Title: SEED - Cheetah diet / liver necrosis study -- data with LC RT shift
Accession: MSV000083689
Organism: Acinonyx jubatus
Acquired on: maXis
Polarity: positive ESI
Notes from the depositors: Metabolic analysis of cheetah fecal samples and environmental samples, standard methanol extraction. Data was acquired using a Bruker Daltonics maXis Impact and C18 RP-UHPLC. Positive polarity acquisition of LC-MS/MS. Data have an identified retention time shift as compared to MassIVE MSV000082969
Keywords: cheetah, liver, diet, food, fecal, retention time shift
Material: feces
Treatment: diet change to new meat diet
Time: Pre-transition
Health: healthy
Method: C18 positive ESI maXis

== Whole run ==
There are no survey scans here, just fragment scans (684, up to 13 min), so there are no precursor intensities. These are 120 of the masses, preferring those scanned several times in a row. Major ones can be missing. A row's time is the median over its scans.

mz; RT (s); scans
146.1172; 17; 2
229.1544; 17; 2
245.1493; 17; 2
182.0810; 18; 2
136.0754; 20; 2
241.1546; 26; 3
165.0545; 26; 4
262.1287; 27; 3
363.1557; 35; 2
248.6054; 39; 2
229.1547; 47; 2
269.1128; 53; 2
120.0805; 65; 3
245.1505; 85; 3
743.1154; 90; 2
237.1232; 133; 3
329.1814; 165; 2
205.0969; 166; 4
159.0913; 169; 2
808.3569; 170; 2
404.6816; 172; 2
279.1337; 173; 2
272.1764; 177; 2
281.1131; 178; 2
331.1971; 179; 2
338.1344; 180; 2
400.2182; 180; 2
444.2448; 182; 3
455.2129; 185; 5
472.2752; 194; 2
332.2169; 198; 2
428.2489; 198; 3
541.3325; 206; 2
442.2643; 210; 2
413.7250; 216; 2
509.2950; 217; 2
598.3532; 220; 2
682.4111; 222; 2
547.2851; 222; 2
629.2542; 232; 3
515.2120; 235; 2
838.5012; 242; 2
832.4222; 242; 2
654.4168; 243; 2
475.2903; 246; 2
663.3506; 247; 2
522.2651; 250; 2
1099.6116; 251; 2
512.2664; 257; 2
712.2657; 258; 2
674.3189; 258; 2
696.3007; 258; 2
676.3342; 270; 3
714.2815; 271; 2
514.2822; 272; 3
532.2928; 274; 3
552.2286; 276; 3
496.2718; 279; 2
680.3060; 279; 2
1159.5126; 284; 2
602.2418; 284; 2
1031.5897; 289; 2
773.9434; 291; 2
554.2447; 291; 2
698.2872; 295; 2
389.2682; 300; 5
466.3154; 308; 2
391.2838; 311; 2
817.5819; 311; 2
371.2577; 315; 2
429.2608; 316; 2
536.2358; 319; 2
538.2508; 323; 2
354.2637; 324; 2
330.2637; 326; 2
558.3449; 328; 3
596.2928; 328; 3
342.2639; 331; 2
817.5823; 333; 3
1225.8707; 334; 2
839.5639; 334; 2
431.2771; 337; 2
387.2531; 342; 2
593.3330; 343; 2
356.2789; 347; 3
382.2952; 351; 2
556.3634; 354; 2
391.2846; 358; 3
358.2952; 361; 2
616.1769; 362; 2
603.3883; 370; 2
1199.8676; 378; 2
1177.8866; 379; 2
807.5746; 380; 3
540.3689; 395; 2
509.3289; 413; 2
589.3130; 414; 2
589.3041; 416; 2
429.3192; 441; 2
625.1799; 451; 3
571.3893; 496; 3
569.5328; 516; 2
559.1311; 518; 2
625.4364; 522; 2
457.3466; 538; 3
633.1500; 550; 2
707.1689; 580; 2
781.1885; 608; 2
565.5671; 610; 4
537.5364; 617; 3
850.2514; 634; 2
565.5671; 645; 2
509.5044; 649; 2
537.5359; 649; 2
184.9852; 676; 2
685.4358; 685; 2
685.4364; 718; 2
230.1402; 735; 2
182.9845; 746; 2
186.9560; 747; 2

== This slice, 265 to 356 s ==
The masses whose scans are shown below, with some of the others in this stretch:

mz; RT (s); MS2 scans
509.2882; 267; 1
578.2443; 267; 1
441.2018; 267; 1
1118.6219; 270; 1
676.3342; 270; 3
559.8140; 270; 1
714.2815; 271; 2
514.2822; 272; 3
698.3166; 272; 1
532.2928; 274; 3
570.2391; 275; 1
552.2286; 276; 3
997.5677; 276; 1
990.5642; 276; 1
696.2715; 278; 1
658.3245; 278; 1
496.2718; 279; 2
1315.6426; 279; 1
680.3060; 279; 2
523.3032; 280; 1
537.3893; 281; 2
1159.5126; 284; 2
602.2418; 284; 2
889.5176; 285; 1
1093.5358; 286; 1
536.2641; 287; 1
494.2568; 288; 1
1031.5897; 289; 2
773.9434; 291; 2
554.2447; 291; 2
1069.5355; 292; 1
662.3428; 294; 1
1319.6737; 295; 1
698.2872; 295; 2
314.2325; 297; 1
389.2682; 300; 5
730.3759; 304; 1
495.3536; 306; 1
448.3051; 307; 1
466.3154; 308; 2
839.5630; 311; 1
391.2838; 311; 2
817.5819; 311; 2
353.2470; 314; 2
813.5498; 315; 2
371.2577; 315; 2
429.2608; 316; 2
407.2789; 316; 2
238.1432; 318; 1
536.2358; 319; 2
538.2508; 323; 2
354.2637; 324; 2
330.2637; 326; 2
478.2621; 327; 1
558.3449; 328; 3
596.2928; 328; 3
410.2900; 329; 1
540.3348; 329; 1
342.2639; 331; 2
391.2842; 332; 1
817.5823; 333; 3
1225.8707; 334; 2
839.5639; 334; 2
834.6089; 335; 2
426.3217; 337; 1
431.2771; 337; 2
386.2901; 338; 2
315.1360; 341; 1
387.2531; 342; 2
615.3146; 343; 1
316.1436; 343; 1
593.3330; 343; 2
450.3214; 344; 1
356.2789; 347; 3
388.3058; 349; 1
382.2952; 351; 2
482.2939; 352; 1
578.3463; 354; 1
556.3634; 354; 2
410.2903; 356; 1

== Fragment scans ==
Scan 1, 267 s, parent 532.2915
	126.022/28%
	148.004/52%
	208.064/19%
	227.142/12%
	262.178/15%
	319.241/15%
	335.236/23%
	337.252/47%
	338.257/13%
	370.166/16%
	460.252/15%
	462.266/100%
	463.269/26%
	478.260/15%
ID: Tentative composition C26H46NO8S+. Likely class: Steroids and steroid derivatives. This scan alone may not settle the call.
Peaks:
- 478.260 = C26H40NO5S+ (3 H2O lost)
- 460.252 = C26H38NO4S+
- 337.252 = C24H33O+
- 335.236 = C24H31O+
- 319.241 = C24H31+
- 227.142 = C16H19O+
- 208.064 = C7H14NO4S+
- 126.022 = C2H8NO3S+
Chance of each structure for C26H45NO8S [M+H]+:
- CC(CCC(=O)NCCS(=O)(=O)O)C1CCC2C3C(O)CC4C(O)C(O)CCC4(C)C3CC(O)C12C (0.07)
- CC(CCC(=O)NCCS(=O)(=O)O)C1CCC2(O)C3C(O)CC4CC(O)CC(O)C4(C)C3CCC12C (0.05)
- CC(CCC(=O)NCCS(=O)(=O)O)C1CCC2C3C(O)C(O)C4CC(O)CCC4(C)C3CC(O)C12C (in silico) (0.03)
- something else (0.85)

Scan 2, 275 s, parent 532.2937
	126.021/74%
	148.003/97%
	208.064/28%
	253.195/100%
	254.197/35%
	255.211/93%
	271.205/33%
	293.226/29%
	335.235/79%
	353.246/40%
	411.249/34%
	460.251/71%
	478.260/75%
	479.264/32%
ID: Tentative composition C26H46NO8S+.
Peaks:
- 478.260 = C26H40NO5S+ (3 H2O lost)
- 460.251 = C26H38NO4S+
- 353.246 = C24H33O2+
- 335.235 = C24H31O+
- 271.205 = C19H27O+
- 255.211 = C19H27+
- 253.195 = C19H25+
- 208.064 = C7H14NO4S+
- 126.021 = C2H8NO3S+

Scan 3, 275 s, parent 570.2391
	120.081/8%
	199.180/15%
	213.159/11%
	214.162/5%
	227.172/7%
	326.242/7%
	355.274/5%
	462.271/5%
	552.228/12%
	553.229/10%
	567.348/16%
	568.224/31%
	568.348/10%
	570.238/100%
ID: Mass differences fit H2O to 552.228. By mass alone: 120.081 C8H10N+.

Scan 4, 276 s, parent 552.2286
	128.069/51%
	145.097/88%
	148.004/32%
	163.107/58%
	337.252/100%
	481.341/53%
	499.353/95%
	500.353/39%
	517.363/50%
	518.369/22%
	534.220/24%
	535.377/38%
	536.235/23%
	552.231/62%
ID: By mass alone: 163.107 C6H15N2O3+.

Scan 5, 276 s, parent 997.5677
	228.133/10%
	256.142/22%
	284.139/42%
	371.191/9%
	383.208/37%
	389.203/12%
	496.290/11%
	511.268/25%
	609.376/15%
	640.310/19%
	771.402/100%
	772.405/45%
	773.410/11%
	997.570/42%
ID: Tentative composition C49H77N10O12+.
Peaks:
- 997.570 = precursor
- 284.139 = C16H18N3O2+

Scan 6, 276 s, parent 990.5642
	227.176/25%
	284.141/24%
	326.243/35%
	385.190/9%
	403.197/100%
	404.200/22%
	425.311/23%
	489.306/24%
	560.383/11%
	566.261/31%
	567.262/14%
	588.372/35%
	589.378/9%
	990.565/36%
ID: Tentative composition C51H76N9O11+.
Peaks:
- 990.565 = precursor
- 326.243 = C17H32N3O3+
- 284.141 = C18H20O3+•
- 227.176 = C12H23N2O2+

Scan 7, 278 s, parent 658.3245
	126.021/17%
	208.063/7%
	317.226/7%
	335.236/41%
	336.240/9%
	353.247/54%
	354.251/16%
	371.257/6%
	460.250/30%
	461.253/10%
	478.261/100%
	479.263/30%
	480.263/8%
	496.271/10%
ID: Likely formula C32H51NO11S ([M+H]+, ion C32H52NO11S+).
Peaks:
- 496.271 = C26H42NO6S+
- 478.261 = C26H40NO5S+
- 460.250 = C26H38NO4S+
- 371.257 = C24H35O3+
- 353.247 = C24H33O2+
- 335.236 = C24H31O+
- 317.226 = C24H29+
- 208.063 = C7H14NO4S+
- 126.021 = C2H8NO3S+
Chance of each structure for C32H51NO11S [M+H]+:
- CC(CCC(=O)NCCS(=O)(=O)O)C1CCC2C3C(OC4OC(CO)C(O)C(O)C4O)CC4=CC(=O)CCC4(C)C3CCC12C (in silico) (0.15)
- something else (0.85)

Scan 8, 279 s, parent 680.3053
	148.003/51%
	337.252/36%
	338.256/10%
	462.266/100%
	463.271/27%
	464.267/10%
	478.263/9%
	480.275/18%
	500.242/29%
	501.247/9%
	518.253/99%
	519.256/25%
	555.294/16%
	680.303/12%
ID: Appears at about the same time as scan 7, and the two masses fit one molecule, C32H51NO11S, as [M+H]+ there and [M+Na]+ here. That would make the ion C32H51NNaO11S+.
Peaks:
- 680.303 = precursor
- 518.253 = C26H41NNaO6S+
- 500.242 = C26H39NNaO5S+
- 464.267 = C22H42NO7S+

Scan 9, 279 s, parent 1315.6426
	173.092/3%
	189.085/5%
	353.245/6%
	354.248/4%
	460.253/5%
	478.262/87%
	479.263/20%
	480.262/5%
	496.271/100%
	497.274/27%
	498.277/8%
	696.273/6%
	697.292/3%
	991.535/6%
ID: Comes out with scan 7, and the two masses fit one molecule, C32H51NO11S, as [M+H]+ there and [2M+H]+ here. That would make the ion C64H103N2O22S2+.
Peaks:
- 353.245 = C16H37N2O4S+

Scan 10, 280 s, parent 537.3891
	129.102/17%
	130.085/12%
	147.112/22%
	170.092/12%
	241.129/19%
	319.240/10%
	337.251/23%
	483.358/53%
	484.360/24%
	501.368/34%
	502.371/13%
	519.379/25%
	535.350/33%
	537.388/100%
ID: Tentatively Lys-CA, CC(CCC(=O)NC(CCCCN)C(=O)O)C1CCC2C3C(O)CC4CC(O)CCC4(C)C3CC(O)C12C (C30H52N2O6, [M+H]+). Likely class: Steroids and steroid derivatives.
Peaks:
- 537.388 = precursor
- 519.379 = C30H51N2O5+ (H2O lost)
- 501.368 = C30H49N2O4+ (2 H2O lost)
- 483.358 = C30H47N2O3+ (3 H2O lost)
- 241.129 = C12H19NO4+•
- 147.112 = C6H15N2O2+
- 130.085 = C6H12NO2+
- 129.102 = C6H13N2O+
Chance of each structure for C30H52N2O6 [M+H]+:
- Lys-CA, CC(CCC(=O)NC(CCCCN)C(=O)O)C1CCC2C3C(O)CC4CC(O)CCC4(C)C3CC(O)C12C (0.54)
- something else (0.46)

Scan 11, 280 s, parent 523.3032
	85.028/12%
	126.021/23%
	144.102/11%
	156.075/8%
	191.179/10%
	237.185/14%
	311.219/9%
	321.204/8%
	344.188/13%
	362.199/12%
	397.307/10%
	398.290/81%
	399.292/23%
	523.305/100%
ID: Likely formula C24H46N2O8S ([M+H]+, ion C24H47N2O8S+). This scan alone may not settle the call.
Peaks:
- 523.305 = precursor
- 398.290 = C22H40NO5+
- 397.307 = C22H41N2O4+
- 362.199 = C17H32NO5S+
- 344.188 = C17H30NO4S+
- 237.185 = C15H25O2+
- 191.179 = C14H23+
- 144.102 = C7H14NO2+
- 126.021 = C2H8NO3S+
- 85.028 = C4H5O2+
Chance of each structure for C24H46N2O8S [M+H]+:
- C[N+](C)(C)CC(CC(=O)[O-])OC(=O)CCCCCCCCCCCCCC(=O)NCCS(=O)(=O)O (in silico) (0.18)
- something else (0.82)

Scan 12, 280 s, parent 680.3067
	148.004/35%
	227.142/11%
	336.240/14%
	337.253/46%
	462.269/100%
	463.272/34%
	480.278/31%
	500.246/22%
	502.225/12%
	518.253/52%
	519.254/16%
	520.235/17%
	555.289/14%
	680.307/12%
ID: Appears at about the same time as scan 7, and the two masses fit one molecule, C32H51NO11S, as [M+H]+ there and [M+Na]+ here. The ion is then C32H51NNaO11S+.
Peaks:
- 680.307 = precursor
- 518.253 = C26H41NNaO6S+
- 227.142 = C16H19O+
- 148.004 = C2H7NNaO3S+

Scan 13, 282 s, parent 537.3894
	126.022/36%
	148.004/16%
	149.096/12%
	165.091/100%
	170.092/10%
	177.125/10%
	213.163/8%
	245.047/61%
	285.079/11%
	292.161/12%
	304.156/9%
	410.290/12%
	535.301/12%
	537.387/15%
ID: Likely Lys-CA, CC(CCC(=O)NC(CCCCN)C(=O)O)C1CCC2C3C(O)CC4CC(O)CCC4(C)C3CC(O)C12C or a close isomer (C30H52N2O6, [M+H]+). Likely class: Steroids and steroid derivatives. This scan alone may not settle the call.
Peaks:
- 537.387 = precursor
- 410.290 = C23H40NO5+
- 213.163 = C16H21+
- 165.091 = C10H13O2+
- 149.096 = C10H13O+
Chance of each structure for C30H52N2O6 [M+H]+:
- Lys-CA, CC(CCC(=O)NC(CCCCN)C(=O)O)C1CCC2C3C(O)CC4CC(O)CCC4(C)C3CC(O)C12C (0.12)
- something else (0.88)

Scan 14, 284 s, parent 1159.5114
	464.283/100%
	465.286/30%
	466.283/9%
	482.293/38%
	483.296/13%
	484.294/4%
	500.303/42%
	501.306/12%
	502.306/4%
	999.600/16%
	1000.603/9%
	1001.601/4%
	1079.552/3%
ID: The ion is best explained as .

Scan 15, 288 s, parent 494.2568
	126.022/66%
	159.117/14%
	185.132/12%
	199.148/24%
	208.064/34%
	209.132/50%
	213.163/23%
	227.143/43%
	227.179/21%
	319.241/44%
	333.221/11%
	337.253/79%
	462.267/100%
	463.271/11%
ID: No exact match. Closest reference: Taurocholic acid, CC(CCC(=O)NCCS(=O)(=O)O)C1CCC2C3C(O)CC4CC(O)CCC4(C)C3CC(O)C12C ([M+H-H2O]+ 498.2884), shifted by -4.0313 (-H4). (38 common, 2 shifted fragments) That gives C26H40NO6S+.
Peaks:
- 337.253 = C24H33O+
- 333.221 = C24H29O+
- 319.241 = C24H31+
- 227.179 = C17H23+
- 227.143 = C16H19O+
- 213.163 = C16H21+
- 209.132 = C16H17+
- 208.064 = C7H14NO4S+
- 199.148 = C15H19+
- 185.132 = C14H17+
- 159.117 = C12H15+
- 126.022 = C2H8NO3S+

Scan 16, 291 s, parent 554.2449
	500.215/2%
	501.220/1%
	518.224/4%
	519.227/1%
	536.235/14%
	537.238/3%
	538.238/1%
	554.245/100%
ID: Mass differences fit H2O to 536.235, 2 H2O to 518.224.

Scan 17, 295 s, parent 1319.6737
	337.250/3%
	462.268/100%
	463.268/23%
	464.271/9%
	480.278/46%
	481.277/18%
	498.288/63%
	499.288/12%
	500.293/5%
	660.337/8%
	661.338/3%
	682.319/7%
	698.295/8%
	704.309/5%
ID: Likely formula C32H53NO11S ([2M+H]+, ion C64H107N2O22S2+). Likely class: Steroids and steroid derivatives. Another ion of the same compound would help confirm this.

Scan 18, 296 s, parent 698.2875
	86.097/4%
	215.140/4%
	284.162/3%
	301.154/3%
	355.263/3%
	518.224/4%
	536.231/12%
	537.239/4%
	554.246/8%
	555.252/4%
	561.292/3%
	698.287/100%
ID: Mass differences fit C6H12O6 to 518.224. By mass alone: 86.097 C5H12N+.

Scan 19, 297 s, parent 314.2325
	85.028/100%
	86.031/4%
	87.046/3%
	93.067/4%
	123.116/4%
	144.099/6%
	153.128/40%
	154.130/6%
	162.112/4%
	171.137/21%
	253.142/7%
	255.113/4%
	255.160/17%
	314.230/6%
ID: The ion is C17H32NO4+. Likely class: Fatty Acyls.
Peaks:
- 314.230 = precursor
- 255.160 = C14H23O4+ (C3H9N lost)
- 171.137 = C10H19O2+
- 153.128 = C10H17O+
- 85.028 = C4H5O2+

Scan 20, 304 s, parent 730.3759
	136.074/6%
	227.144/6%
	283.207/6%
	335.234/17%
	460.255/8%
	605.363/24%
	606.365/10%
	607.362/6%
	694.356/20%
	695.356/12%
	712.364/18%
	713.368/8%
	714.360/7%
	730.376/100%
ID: Level 4: C41H49F2N5O5 | [M+H]+.
Peaks:
- 730.376 = precursor
- 714.360 = C41H48F2N4O5+•
- 712.364 = C41H48F2N5O4+ (H2O lost)
- 695.356 = C41H48FN4O5+ (H2FN lost)
- 694.356 = C41H46F2N5O3+ (2 H2O lost)
- 335.234 = C16H32FN2O4+

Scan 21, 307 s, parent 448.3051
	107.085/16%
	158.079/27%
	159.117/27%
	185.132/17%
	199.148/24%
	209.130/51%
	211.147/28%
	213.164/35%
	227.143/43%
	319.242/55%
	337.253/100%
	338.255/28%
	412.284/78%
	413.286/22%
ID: C26H43NO6, seen as [M+H-H2O]+. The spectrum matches glycocholic acid, CC(CCC(=O)NCC(=O)O)C1CCC2C3C(O)CC4CC(O)CCC4(C)C3CC(O)C12C (MSI level 2). Belongs to Lipids and lipid-like molecules > Steroids and steroid derivatives.
Peaks:
- 412.284 = C26H38NO3+ (2 H2O lost)
- 337.253 = C24H33O+
- 319.242 = C24H31+
- 227.143 = C16H19O+
- 213.164 = C16H21+
- 211.147 = C16H19+
- 199.148 = C15H19+
- 185.132 = C14H17+
- 159.117 = C12H15+

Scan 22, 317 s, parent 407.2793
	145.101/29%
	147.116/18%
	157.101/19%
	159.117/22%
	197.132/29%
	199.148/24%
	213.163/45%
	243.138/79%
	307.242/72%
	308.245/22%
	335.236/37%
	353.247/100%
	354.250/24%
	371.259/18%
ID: Level 2: 3-alpha-7-beta-12-keto | C24H38O5 | [M+H]+ | CC(CCC(=O)O)C1CCC2C3C(O)CC4CC(O)CCC4(C)C3CC(=O)C12C.
Peaks:
- 371.259 = C24H35O3+ (2 H2O lost)
- 353.247 = C24H33O2+ (3 H2O lost)
- 335.236 = C24H31O+
- 307.242 = C23H31+
- 213.163 = C16H21+
- 199.148 = C15H19+
- 197.132 = C15H17+
- 159.117 = C12H15+
- 157.101 = C12H13+
- 147.116 = C11H15+
- 145.101 = C11H13+

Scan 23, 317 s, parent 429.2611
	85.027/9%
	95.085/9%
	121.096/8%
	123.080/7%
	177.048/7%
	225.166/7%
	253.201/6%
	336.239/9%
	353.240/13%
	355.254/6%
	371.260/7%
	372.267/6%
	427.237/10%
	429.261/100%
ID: Elutes with scan 22, and together they fit one molecule, C24H38O5, as [M+H]+ there and [M+Na]+ here. So this ion is probably C24H38NaO5+.

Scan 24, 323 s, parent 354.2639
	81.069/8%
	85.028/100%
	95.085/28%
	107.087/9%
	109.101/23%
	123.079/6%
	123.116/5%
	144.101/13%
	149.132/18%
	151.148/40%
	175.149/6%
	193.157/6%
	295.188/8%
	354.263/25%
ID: acylcarnitine; CAR 13:2; C20H35NO4; [M+H]+.
Peaks:
- 354.263 = precursor
- 151.148 = C11H19+
- 149.132 = C11H17+
- 144.101 = C7H14NO2+
- 123.116 = C9H15+
- 123.079 = C8H11O+
- 109.101 = C8H13+
- 95.085 = C7H11+
- 85.028 = C4H5O2+
- 81.069 = C6H9+

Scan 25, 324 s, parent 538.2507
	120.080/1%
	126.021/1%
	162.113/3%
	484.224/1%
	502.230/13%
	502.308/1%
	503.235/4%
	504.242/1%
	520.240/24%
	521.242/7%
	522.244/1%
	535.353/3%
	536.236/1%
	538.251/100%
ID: Tentative composition C30H34F2N3O4+. This scan alone may not settle the call.
Peaks:
- 538.251 = precursor
- 520.240 = C30H32F2N3O3+ (H2O lost)
- 502.230 = C30H30F2N3O2+ (2 H2O lost)
- 162.113 = C7H16NO3+
- 120.080 = C8H10N+
Chance of each structure for C30H33F2N3O4 [M+H]+:
- CC(C)(O)c1ccc(CN2CCC(c3ccc4ncc(C5CCC(=O)NC5=O)cc4c3F)C(C)(O)C2)cc1F (0.14)
- Cc1cccc(C(F)F)c1Oc1ccc(C(C)(C)O)cc1-c1cn(C)c(=O)c2[nH]c(C(=O)NC(C)(C)C)cc12 (0.04)
- something else (0.82)

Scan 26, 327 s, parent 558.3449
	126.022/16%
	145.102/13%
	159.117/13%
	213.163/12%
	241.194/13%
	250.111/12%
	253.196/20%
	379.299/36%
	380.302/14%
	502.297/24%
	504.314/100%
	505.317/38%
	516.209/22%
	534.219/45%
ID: Likely formula C29H51NO7S ([M+H]+, ion C29H52NO7S+). Likely class: Steroids and steroid derivatives.
Peaks:
- 504.314 = C29H46NO4S+ (3 H2O lost)
- 379.299 = C27H39O+
- 253.196 = C19H25+
- 250.111 = C10H20NO4S+
- 241.194 = C18H25+
- 213.163 = C16H21+
- 159.117 = C12H15+
- 145.102 = C11H13+
- 126.022 = C2H8NO3S+
Chance of each structure for C29H51NO7S [M+H]+:
- CC(CCCC(C)C1CCC2C3C(O)CC4CC(O)CCC4(C)C3CC(O)C12C)C(=O)NCCS(=O)(=O)O (0.44)
- something else (0.56)

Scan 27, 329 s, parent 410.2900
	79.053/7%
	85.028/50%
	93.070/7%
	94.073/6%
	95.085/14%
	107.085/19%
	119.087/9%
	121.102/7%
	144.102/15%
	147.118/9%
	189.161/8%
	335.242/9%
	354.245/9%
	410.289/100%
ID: acylcarnitine; CAR 16:3;O; C23H39NO5; [M+H]+.
Peaks:
- 410.289 = precursor
- 144.102 = C7H14NO2+
- 121.102 = C9H13+
- 107.085 = C8H11+
- 95.085 = C7H11+
- 93.070 = C7H9+
- 85.028 = C4H5O2+
- 79.053 = C6H7+

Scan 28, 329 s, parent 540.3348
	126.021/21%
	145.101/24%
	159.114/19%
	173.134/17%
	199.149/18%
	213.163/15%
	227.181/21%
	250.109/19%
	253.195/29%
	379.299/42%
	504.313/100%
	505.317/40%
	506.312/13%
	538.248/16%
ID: Elutes with scan 26, and together they fit one molecule, C29H51NO7S, as [M+H]+ there and [M+H-H2O]+ here. That would make the ion C29H50NO6S+.
Peaks:
- 504.313 = C29H46NO4S+ (2 H2O lost)
- 379.299 = C27H39O+
- 253.195 = C19H25+
- 213.163 = C16H21+
- 145.101 = C11H13+
- 126.021 = C2H8NO3S+

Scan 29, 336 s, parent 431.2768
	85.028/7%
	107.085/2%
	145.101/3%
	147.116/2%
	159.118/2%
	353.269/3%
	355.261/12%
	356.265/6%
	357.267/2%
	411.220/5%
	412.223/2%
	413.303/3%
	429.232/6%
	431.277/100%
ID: The ion is C24H40NaO5+.
Peaks:
- 431.277 = precursor
- 355.261 = C22H36NaO2+ (C2H4O3 lost)
- 353.269 = C21H37O4+ (C3H3NaO lost)
- 147.116 = C11H15+
- 145.101 = C11H13+
- 107.085 = C8H11+
- 85.028 = C4H5O2+

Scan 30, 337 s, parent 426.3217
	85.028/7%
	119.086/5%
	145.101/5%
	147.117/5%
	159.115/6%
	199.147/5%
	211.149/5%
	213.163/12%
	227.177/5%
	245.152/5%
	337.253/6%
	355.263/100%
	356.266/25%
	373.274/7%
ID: Level 3: C24H40O5 | [M+NH4]+ | cholic acid or isomer | CC(CCC(=O)O)C1CCC2C3C(O)CC4CC(O)CCC4(C)C3CC(O)C12C. Compound class: Lipids and lipid-like molecules / Steroids and steroid derivatives.
Peaks:
- 373.274 = C24H37O3+ (2 H2O + NH3 lost)
- 355.263 = C24H35O2+
- 337.253 = C24H33O+
- 213.163 = C16H21+
- 199.147 = C15H19+
- 147.117 = C11H15+
- 145.101 = C11H13+
- 119.086 = C9H11+

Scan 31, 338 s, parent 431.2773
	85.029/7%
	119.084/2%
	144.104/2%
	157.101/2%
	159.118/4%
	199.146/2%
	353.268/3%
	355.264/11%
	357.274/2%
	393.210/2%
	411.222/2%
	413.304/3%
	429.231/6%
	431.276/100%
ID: Comes out with scan 30, and the two masses fit one molecule, C24H40O5, as [M+NH4]+ there and [M+Na]+ here. Likely cholic acid, CC(CCC(=O)O)C1CCC2C3C(O)CC4CC(O)CCC4(C)C3CC(O)C12C or a close isomer (C24H40O5, [M+Na]+). Likely class: Steroids and steroid derivatives. This scan alone may not settle the call.
Peaks:
- 431.276 = precursor
- 355.264 = C24H35O2+
- 353.268 = C21H37O4+ (C3H3NaO lost)
- 157.101 = C12H13+
- 85.029 = C4H5O2+
Chance of each structure for C24H40O5 [M+Na]+:
- cholic acid, CC(CCC(=O)O)C1CCC2C3C(O)CC4CC(O)CCC4(C)C3CC(O)C12C (0.24)
- 3alpha,11beta,12beta-Trihydroxy-5beta-cholan-24-oic Acid, CC(CCC(=O)O)C1CCC2C3CCC4CC(O)CCC4(C)C3C(O)C(O)C12C (0.13)
- 1,3,12-Trihydroxycholan-24-oic acid, CC(CCC(=O)O)C1CCC2C3CCC4CC(O)CC(O)C4(C)C3CC(O)C12C (0.10)
- Muricholic acid, CC(CCC(=O)O)C1CCC2C3C(O)C(O)C4CC(O)CCC4(C)C3CCC12C (0.06)
- avicholic acid, CC(CCC(=O)O)C1C(O)CC2C3C(O)CC4CC(O)CCC4(C)C3CCC21C (0.06)
- something else (0.41)

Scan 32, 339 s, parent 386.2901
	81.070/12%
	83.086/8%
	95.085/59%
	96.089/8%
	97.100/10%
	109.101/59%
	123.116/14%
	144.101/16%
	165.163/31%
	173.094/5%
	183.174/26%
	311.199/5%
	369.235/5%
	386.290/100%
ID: Likely formula C21H39NO5 ([M+H]+, ion C21H40NO5+).
Peaks:
- 386.290 = precursor
- 183.174 = C12H23O+
- 165.163 = C12H21+
- 144.101 = C7H14NO2+
- 123.116 = C9H15+
- 109.101 = C8H13+
- 95.085 = C7H11+
- 83.086 = C6H11+
- 81.070 = C6H9+

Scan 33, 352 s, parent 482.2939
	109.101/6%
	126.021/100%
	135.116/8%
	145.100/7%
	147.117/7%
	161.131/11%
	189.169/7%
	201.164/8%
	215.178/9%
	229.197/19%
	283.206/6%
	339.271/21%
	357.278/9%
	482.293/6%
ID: Formula C26H43NO5S ([M+H]+), rings plus double bonds: 6. No structure assigned.
Peaks:
- 482.293 = precursor
- 357.278 = C24H37O2+
- 339.271 = C21H39OS+
- 283.206 = C20H27O+
- 229.197 = C14H29S+
- 201.164 = C15H21+
- 147.117 = C11H15+
- 126.021 = C2H8NO3S+
- 109.101 = C8H13+

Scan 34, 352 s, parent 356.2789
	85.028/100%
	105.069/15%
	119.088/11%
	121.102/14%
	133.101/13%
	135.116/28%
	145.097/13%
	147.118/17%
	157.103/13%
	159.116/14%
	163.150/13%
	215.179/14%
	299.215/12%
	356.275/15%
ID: The ion is C20H38NO4+.

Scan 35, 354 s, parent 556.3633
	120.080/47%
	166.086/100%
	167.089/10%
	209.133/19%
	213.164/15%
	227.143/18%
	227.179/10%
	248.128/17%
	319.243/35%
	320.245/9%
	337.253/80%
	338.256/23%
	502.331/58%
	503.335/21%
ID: Putatively Phe-CA (C33H49NO6, [M+H]+): CC(CCC(=O)NC(Cc1ccccc1)C(=O)O)C1CCC2C3C(O)CC4CC(O)CCC4(C)C3CC(O)C12C.
Peaks:
- 502.331 = C33H44NO3+ (3 H2O lost)
- 337.253 = C24H33O+
- 319.243 = C24H31+
- 248.128 = C14H18NO3+
- 227.179 = C17H23+
- 227.143 = C16H19O+
- 213.164 = C16H21+
- 209.133 = C16H17+
- 166.086 = C9H12NO2+
- 120.080 = C8H10N+ phenylalanine immonium

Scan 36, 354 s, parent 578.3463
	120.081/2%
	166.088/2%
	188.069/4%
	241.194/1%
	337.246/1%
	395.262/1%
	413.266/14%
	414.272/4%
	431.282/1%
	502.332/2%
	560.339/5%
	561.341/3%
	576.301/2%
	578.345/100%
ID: Elutes with scan 35, and together they fit one molecule, C33H49NO6, as [M+H]+ there and [M+Na]+ here. [M+Na]+ of C33H49NO6: Phe-CA, CC(CCC(=O)NC(Cc1ccccc1)C(=O)O)C1CCC2C3C(O)CC4CC(O)CCC4(C)C3CC(O)C12C, or an isomer much like it.
Peaks:
- 578.345 = precursor
- 561.341 = C33H48NNaO5+•
- 502.332 = C33H44NO3+
- 241.194 = C18H25+
- 188.069 = C11H10NO2+
- 120.081 = C8H10N+
Chance of each structure for C33H49NO6 [M+Na]+:
- Phe-CA, CC(CCC(=O)NC(Cc1ccccc1)C(=O)O)C1CCC2C3C(O)CC4CC(O)CCC4(C)C3CC(O)C12C (0.48)
- something else (0.52)

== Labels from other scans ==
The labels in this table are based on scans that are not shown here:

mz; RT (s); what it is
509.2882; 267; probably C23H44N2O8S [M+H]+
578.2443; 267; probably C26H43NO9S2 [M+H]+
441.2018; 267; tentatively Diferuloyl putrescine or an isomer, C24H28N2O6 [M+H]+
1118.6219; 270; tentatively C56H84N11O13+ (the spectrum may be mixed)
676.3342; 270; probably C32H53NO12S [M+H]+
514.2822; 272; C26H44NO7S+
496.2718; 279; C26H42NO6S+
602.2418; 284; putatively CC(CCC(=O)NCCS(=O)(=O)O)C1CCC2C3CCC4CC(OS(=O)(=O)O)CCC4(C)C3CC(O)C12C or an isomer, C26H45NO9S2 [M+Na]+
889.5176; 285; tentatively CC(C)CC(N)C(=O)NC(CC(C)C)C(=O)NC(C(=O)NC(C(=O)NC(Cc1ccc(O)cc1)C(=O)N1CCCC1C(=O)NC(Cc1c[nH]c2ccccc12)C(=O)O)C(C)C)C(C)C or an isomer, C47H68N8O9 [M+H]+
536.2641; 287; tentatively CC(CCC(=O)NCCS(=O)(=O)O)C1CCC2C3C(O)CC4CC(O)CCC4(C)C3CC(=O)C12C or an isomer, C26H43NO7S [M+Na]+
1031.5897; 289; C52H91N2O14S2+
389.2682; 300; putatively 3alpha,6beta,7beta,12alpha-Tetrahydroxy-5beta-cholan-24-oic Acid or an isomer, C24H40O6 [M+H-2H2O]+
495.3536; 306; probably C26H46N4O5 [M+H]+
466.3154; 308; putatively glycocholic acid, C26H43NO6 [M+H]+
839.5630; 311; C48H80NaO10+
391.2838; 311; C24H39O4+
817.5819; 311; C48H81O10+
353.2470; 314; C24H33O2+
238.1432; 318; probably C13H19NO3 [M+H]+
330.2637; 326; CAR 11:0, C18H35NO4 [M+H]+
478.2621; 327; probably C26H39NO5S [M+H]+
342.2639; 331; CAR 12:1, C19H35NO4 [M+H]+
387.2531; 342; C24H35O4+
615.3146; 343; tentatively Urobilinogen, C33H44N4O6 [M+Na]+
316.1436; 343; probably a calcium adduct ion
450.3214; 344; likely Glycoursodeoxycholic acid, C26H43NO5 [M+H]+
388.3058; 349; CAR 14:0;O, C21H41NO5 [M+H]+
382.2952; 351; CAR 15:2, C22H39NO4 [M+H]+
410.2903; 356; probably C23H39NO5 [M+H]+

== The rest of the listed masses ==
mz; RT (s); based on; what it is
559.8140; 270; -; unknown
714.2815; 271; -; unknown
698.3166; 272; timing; probably [M+Na]+ of the molecule that gives 676.3342 (C32H53NO12S)
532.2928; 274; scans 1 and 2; tentatively C26H46NO8S+
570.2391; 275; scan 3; unknown
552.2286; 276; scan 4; unknown
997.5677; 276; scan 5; tentatively C49H77N10O12+
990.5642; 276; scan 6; tentatively C51H76N9O11+
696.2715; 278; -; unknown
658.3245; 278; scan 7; probably C32H51NO11S [M+H]+
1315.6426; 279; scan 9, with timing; probably [2M+H]+ of the molecule that gives 658.3245 (C32H51NO11S)
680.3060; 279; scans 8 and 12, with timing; probably [M+Na]+ of the molecule that gives 658.3245 (C32H51NO11S)
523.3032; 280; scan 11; probably C24H46N2O8S [M+H]+
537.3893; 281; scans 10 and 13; likely Lys-CA or an isomer, C30H52N2O6 [M+H]+
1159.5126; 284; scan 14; unknown
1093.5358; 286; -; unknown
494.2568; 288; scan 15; C26H40NO6S+
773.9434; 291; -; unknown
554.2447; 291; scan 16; unknown
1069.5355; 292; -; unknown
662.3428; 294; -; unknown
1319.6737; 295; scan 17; probably C32H53NO11S [2M+H]+
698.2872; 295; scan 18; unknown
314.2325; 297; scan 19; C17H32NO4+
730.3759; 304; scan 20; probably C41H49F2N5O5 [M+H]+
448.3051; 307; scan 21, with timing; probably [M+H-H2O]+ of the molecule that gives 466.3154 (putatively glycocholic acid)
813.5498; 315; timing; probably [2M+H]+ of the molecule that gives 407.2789 (putatively 3-alpha-7-beta-12-keto)
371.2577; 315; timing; probably [M+H-2H2O]+ of the molecule that gives 407.2789 (putatively 3-alpha-7-beta-12-keto)
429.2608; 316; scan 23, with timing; probably [M+Na]+ of the molecule that gives 407.2789 (putatively 3-alpha-7-beta-12-keto)
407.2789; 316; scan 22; putatively 3-alpha-7-beta-12-keto, C24H38O5 [M+H]+
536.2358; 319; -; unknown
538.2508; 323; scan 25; tentatively C30H34F2N3O4+
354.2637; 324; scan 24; CAR 13:2, C20H35NO4 [M+H]+
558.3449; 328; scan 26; probably C29H51NO7S [M+H]+
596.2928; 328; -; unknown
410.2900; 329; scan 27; CAR 16:3;O, C23H39NO5 [M+H]+
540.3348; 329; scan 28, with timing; probably [M+H-H2O]+ of the molecule that gives 558.3449 (C29H51NO7S)
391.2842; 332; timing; probably [M+H-H2O]+ of the molecule that gives 431.2771 (likely cholic acid or an isomer)
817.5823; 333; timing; probably [2M+H]+ of the molecule that gives 431.2771 (likely cholic acid or an isomer)
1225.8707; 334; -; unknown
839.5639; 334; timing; probably [2M+Na]+ of the molecule that gives 431.2771 (likely cholic acid or an isomer)
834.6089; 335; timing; probably [2M+NH4]+ of the molecule that gives 431.2771 (likely cholic acid or an isomer)
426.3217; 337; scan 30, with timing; probably [M+NH4]+ of the molecule that gives 431.2771 (likely cholic acid or an isomer)
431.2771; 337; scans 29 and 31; likely cholic acid or an isomer, C24H40O5 [M+Na]+
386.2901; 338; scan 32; probably C21H39NO5 [M+H]+
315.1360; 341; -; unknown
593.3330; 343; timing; probably [M+H]+ of the molecule that gives 615.3146 (tentatively Urobilinogen)
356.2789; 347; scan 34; probably C20H38NO4+
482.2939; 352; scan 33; probably C26H43NO5S [M+H]+
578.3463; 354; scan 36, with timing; probably [M+Na]+ of the molecule that gives 556.3634 (putatively Phe-CA)
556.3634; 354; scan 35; putatively Phe-CA, C33H49NO6 [M+H]+

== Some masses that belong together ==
- At 270 s, 2 masses probably come from one molecule, C32H53NO12S: 676.3342 [M+H]+ and 698.3166 [M+Na]+.
- At 278 s, 3 masses probably come from one molecule, C32H51NO11S: 658.3245 [M+H]+, 680.3060 [M+Na]+ and 1315.6426 [2M+H]+.
- At 308 s, 2 masses probably come from one molecule, putatively glycocholic acid (C26H43NO6): 466.3154 [M+H]+ and 448.3051 [M+H-H2O]+.
- At 316 s, 4 masses probably come from one molecule, putatively 3-alpha-7-beta-12-keto (C24H38O5): 407.2789 [M+H]+, 429.2608 [M+Na]+, 371.2577 [M+H-2H2O]+ and 813.5498 [2M+H]+.
- At 328 s, 2 masses probably come from one molecule, C29H51NO7S: 558.3449 [M+H]+ and 540.3348 [M+H-H2O]+.
- At 337 s, 6 masses probably come from one molecule, likely cholic acid or an isomer (C24H40O5): 431.2771 [M+Na]+, 426.3217 [M+NH4]+, 391.2842 [M+H-H2O]+, 817.5823 [2M+H]+, 839.5639 [2M+Na]+ and 834.6089 [2M+NH4]+.
- At 343 s, 2 masses probably come from one molecule, tentatively Urobilinogen (C33H44N4O6): 615.3146 [M+Na]+ and 593.3330 [M+H]+.
- At 354 s, 2 masses probably come from one molecule, putatively Phe-CA (C33H49NO6): 556.3634 [M+H]+ and 578.3463 [M+Na]+.